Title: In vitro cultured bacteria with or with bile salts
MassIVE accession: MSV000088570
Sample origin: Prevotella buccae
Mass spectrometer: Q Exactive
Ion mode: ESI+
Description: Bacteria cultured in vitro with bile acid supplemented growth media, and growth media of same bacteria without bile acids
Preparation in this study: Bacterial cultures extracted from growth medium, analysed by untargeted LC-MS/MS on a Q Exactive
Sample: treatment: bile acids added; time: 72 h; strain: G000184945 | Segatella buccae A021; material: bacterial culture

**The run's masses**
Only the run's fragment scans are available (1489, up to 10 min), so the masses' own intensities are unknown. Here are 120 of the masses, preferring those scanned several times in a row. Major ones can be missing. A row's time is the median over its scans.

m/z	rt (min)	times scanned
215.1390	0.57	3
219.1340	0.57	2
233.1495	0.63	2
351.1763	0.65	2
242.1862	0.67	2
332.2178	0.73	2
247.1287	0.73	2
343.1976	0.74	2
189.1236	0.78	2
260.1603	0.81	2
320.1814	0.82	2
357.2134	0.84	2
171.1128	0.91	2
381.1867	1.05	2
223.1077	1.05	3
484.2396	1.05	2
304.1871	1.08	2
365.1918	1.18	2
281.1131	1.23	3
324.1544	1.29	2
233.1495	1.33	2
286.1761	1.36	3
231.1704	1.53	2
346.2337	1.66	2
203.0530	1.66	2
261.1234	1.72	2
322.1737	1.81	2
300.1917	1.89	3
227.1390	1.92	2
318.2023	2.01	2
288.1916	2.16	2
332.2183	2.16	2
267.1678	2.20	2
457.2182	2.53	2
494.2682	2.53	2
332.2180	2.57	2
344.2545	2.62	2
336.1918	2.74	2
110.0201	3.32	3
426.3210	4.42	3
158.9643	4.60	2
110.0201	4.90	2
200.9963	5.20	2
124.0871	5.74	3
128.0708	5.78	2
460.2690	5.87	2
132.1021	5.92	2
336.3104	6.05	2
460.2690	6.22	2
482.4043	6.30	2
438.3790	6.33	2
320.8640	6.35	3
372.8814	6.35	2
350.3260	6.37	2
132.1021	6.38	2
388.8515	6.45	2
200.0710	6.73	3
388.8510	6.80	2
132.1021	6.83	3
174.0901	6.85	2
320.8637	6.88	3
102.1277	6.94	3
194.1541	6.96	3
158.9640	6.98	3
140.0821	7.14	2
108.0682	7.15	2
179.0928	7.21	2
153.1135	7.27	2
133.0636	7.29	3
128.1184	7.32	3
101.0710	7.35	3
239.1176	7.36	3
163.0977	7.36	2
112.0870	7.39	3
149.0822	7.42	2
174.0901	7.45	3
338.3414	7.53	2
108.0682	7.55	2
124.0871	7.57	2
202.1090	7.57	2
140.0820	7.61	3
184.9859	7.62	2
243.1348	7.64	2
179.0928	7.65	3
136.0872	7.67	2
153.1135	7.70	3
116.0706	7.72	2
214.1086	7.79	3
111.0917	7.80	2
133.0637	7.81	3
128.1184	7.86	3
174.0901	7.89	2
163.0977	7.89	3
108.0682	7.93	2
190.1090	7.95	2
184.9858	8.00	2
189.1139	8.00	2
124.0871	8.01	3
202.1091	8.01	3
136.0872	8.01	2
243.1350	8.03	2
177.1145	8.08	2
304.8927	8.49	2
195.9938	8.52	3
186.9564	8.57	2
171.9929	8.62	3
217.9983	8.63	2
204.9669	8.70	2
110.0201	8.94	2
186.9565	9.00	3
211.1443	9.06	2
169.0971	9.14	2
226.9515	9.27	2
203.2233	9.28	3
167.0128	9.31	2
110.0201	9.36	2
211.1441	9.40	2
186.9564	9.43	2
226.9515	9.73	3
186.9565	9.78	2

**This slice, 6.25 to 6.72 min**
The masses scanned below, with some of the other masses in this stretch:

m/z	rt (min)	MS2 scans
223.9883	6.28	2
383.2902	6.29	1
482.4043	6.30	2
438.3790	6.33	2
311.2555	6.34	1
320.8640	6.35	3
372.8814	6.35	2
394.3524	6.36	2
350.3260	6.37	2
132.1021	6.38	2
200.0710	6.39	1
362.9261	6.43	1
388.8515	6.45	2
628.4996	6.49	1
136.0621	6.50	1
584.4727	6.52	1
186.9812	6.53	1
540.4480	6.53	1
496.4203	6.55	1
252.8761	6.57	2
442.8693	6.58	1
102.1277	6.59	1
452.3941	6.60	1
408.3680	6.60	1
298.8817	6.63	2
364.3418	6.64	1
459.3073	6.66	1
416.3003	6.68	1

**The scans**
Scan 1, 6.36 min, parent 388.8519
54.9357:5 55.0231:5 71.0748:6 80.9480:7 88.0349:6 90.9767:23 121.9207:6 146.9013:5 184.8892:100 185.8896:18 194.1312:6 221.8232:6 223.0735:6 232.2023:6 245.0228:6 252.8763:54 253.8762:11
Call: Reads as inorganic or metal-containing ion. Confidence 0.80.

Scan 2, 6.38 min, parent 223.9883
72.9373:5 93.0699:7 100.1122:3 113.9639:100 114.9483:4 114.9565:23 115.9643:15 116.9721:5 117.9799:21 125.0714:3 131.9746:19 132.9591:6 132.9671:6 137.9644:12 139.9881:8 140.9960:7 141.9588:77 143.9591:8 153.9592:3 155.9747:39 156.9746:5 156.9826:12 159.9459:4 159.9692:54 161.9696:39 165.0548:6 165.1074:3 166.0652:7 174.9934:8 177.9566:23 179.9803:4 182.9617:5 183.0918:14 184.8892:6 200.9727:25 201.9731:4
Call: Reads as inorganic or metal-containing ion. Confidence 0.80.

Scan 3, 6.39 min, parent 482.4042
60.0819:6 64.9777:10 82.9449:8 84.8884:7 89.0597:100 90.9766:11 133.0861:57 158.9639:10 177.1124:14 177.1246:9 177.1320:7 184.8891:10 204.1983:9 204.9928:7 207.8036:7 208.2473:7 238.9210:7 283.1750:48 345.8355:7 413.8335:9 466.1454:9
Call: Ion C25H56NO7+, likely [M+NH4]+ of C25H52O7; structure open. Confidence 0.86.
Annotated peaks:
283.1750 C12H27O7+
Possible structures for C25H52O7 [M+NH4]+ (probability):
CCCCCCCCCCCCCOCCOCCOCCOCCOCCOCCO, p=0.23
CCCCCCCCCCCC(C)OCCOCCOCCOCCOCCOCCO (in silico), p=0.09
none of these, p=0.68

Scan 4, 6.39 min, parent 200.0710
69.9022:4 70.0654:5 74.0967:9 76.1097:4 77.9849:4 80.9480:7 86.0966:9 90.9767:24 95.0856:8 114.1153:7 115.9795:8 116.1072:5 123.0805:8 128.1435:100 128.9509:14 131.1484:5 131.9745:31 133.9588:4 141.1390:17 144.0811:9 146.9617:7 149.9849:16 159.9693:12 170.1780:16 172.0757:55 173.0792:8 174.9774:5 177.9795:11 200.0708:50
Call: Neutral losses: CO to 172.0757. By mass alone: 144.0811 C10H10N+, 123.0805 C8H11O+.

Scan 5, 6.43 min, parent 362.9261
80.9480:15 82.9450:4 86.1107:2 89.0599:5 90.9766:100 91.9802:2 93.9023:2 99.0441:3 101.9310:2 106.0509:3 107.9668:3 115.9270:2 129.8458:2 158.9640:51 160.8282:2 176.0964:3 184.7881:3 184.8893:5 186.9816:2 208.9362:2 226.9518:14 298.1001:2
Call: Reads as salt cluster ion. Confidence 0.94.

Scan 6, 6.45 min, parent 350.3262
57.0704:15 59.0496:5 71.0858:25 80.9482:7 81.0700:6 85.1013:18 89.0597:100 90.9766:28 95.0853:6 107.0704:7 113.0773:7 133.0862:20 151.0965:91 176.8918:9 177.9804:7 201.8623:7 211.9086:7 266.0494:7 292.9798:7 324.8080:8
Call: [M+NH4]+ of C19H40O4; a weak lead is 2-[2-(2-tridecoxyethoxy)ethoxy]ethanol, CCCCCCCCCCCCCOCCOCCOCCO or something close to it. Confidence 0.55. Likely class: Organooxygen compounds.
Annotated peaks:
57.0704 C4H9+
59.0496 C3H7O+
71.0858 C5H11+
81.0700 C6H9+
85.1013 C6H13+
95.0853 C7H11+
107.0704 C4H11O3+
151.0965 C6H15O4+

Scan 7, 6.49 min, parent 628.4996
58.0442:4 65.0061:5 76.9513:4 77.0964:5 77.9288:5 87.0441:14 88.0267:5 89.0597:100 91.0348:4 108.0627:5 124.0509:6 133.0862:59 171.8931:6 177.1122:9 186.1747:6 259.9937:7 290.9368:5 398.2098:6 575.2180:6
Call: Best ion formula, uncertain: C32H70NO10+. The call may need more than this one scan. Confidence 0.55.
Annotated peaks:
87.0441 C4H7O2+
89.0597 C4H9O2+
133.0862 C6H13O3+
177.1122 C8H17O4+

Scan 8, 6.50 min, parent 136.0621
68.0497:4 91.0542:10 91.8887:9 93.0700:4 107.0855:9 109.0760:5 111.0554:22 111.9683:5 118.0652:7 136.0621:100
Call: Best ion formula, uncertain: C5H6N5+. This scan alone may not settle the call.

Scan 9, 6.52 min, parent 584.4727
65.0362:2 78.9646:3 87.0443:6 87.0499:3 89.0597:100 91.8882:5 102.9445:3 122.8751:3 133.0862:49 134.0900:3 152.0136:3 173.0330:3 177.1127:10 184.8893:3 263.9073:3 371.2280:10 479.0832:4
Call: [M+NH4]+ of C30H62O9; a weak lead is CCCCCCCCCCCCCCOCCOCCOCCOCCOCCOCCOCCOCCO or something close to it. Confidence 0.59.
Annotated peaks:
87.0443 C4H7O2+
89.0597 C4H9O2+
133.0862 C6H13O3+
177.1127 C8H17O4+
371.2280 C16H35O9+

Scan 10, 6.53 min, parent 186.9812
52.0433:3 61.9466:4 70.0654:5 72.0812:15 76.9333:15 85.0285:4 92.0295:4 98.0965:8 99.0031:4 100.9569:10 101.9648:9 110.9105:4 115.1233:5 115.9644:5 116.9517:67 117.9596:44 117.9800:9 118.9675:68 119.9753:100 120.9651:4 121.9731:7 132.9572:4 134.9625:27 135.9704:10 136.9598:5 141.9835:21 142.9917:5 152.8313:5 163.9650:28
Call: Reads as inorganic or metal-containing ion. Confidence 0.80.

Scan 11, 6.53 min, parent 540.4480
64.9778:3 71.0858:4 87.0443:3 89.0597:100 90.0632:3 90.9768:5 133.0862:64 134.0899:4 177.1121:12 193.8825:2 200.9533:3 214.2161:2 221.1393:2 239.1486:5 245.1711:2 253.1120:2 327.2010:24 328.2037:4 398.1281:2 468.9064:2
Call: [M+NH4]+ of C28H58O8; a weak lead is CCCCCCCCCCCCCCOCCOCCOCCOCCOCCOCCOCCO or something close to it. Confidence 0.59.
Annotated peaks:
239.1486 C10H23O6+
327.2010 C14H31O8+

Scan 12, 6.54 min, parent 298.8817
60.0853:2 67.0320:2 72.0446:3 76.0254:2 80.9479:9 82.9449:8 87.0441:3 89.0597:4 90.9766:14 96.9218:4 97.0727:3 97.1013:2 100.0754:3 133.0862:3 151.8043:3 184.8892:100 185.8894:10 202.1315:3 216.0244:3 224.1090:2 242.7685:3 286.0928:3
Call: Reads as inorganic or metal-containing ion. Confidence 0.80.

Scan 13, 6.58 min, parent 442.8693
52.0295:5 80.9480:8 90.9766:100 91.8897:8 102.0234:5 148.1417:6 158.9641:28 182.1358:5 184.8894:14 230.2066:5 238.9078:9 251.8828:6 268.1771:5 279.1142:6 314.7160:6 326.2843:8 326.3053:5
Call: Reads as inorganic or metal-containing ion. Confidence 0.80.

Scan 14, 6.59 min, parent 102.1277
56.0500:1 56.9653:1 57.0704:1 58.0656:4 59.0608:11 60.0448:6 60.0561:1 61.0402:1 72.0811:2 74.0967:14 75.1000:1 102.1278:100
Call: Likely Triethylamine, CCN(CC)CC (C6H15N, [M+H]+). Confidence 0.80. Likely class: Organonitrogen compounds.
Annotated peaks:
57.0704 C4H9+ (C2H7N lost)
58.0656 C3H8N+ (C3H8 lost)
72.0811 C4H10N+ (C2H6 lost)
74.0967 C4H12N+ (C2H4 lost)
102.1278 precursor
Possible structures for C6H15N [M+H]+ (probability):
Triethylamine, CCN(CC)CC, p=0.80
none of these, p=0.20

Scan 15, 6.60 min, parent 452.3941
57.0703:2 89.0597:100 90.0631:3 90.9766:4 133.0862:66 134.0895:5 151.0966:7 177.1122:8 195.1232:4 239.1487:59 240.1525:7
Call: Likely CCCCCCCCCCCCCCOCCOCCOCCOCCOCCO or a close isomer (C24H50O6, [M+NH4]+). Confidence 0.74.
Annotated peaks:
151.0966 C6H15O4+
239.1487 C10H23O6+

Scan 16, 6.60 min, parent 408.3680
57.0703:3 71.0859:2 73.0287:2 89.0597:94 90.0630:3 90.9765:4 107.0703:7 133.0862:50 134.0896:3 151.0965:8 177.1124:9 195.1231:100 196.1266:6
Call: [M+NH4]+ of C22H46O5; a weak lead is 2-[2-[2-(2-tetradecoxyethoxy)ethoxy]ethoxy]ethanol, CCCCCCCCCCCCCCOCCOCCOCCOCCO or something close to it. Confidence 0.64.
Annotated peaks:
107.0703 C4H11O3+
151.0965 C6H15O4+
195.1231 C8H19O5+

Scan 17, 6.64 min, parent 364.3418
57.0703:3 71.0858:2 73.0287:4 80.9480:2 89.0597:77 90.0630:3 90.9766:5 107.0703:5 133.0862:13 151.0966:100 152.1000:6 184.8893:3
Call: [M+NH4]+ of C20H42O4; a weak lead is 2-[2-(2-tetradecoxyethoxy)ethoxy]ethanol, CCCCCCCCCCCCCCOCCOCCOCCO or something close to it. Confidence 0.52. Likely class: Organooxygen compounds.
Annotated peaks:
73.0287 C3H5O2+
107.0703 C4H11O3+
151.0966 C6H15O4+

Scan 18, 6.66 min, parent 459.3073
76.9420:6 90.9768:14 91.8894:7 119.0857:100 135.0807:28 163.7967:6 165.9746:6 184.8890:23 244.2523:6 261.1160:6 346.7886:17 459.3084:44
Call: By mass alone: 135.0807 C9H11O+, 119.0857 C9H11+.

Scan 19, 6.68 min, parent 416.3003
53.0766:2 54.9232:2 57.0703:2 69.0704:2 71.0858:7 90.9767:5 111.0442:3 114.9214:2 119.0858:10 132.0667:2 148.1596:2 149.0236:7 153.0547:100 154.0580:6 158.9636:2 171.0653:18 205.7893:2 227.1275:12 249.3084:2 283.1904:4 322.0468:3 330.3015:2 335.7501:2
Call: Best ion formula, uncertain: C22H42NO6+. Confidence 0.59.
Annotated peaks:
71.0858 C5H11+
119.0858 C9H11+
149.0236 C8H5O3+
153.0547 C8H9O3+
171.0653 C8H11O4+
227.1275 C12H19O4+

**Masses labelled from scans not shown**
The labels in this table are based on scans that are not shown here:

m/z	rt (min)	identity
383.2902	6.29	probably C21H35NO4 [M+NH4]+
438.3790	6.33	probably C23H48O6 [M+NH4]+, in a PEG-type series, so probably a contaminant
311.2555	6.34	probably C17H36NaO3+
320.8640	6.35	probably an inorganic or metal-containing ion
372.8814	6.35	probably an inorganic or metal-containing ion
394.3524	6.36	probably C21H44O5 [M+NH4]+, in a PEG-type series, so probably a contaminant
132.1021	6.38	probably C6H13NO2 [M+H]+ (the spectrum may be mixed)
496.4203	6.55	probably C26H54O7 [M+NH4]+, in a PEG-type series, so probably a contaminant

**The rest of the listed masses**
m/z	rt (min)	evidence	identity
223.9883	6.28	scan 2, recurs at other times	probably an inorganic or metal-containing ion (perhaps background, or a peak's tail)
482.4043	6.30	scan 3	probably C25H52O7 [M+NH4]+, in a PEG-type series, so probably a contaminant
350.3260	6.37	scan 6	tentatively 2-[2-(2-tridecoxyethoxy)ethoxy]ethanol or an isomer, C19H40O4 [M+NH4]+, usually a lab contaminant
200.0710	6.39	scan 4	unassigned
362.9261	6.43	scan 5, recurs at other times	probably a salt cluster ion (perhaps background, or a peak's tail)
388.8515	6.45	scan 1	probably an inorganic or metal-containing ion
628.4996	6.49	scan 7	tentatively C32H70NO10+, in a PEG-type series, so probably a contaminant
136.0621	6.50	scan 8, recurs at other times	tentatively C5H6N5+ (perhaps background, or a peak's tail)
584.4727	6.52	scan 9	tentatively CCCCCCCCCCCCCCOCCOCCOCCOCCOCCOCCOCCOCCO or an isomer, C30H62O9 [M+NH4]+, usually a lab contaminant
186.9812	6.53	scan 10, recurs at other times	probably an inorganic or metal-containing ion (perhaps background, or a peak's tail)
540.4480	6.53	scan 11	tentatively CCCCCCCCCCCCCCOCCOCCOCCOCCOCCOCCOCCO or an isomer, C28H58O8 [M+NH4]+, usually a lab contaminant
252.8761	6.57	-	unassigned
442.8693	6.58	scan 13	probably an inorganic or metal-containing ion
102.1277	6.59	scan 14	likely Triethylamine, C6H15N [M+H]+, usually a lab contaminant
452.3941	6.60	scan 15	likely CCCCCCCCCCCCCCOCCOCCOCCOCCOCCO or an isomer, C24H50O6 [M+NH4]+, usually a lab contaminant
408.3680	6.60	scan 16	tentatively 2-[2-[2-(2-tetradecoxyethoxy)ethoxy]ethoxy]ethanol or an isomer, C22H46O5 [M+NH4]+, usually a lab contaminant
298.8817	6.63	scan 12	probably an inorganic or metal-containing ion
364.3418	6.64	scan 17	tentatively 2-[2-(2-tetradecoxyethoxy)ethoxy]ethanol or an isomer, C20H42O4 [M+NH4]+, usually a lab contaminant
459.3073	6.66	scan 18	unassigned
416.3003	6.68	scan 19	tentatively C22H42NO6+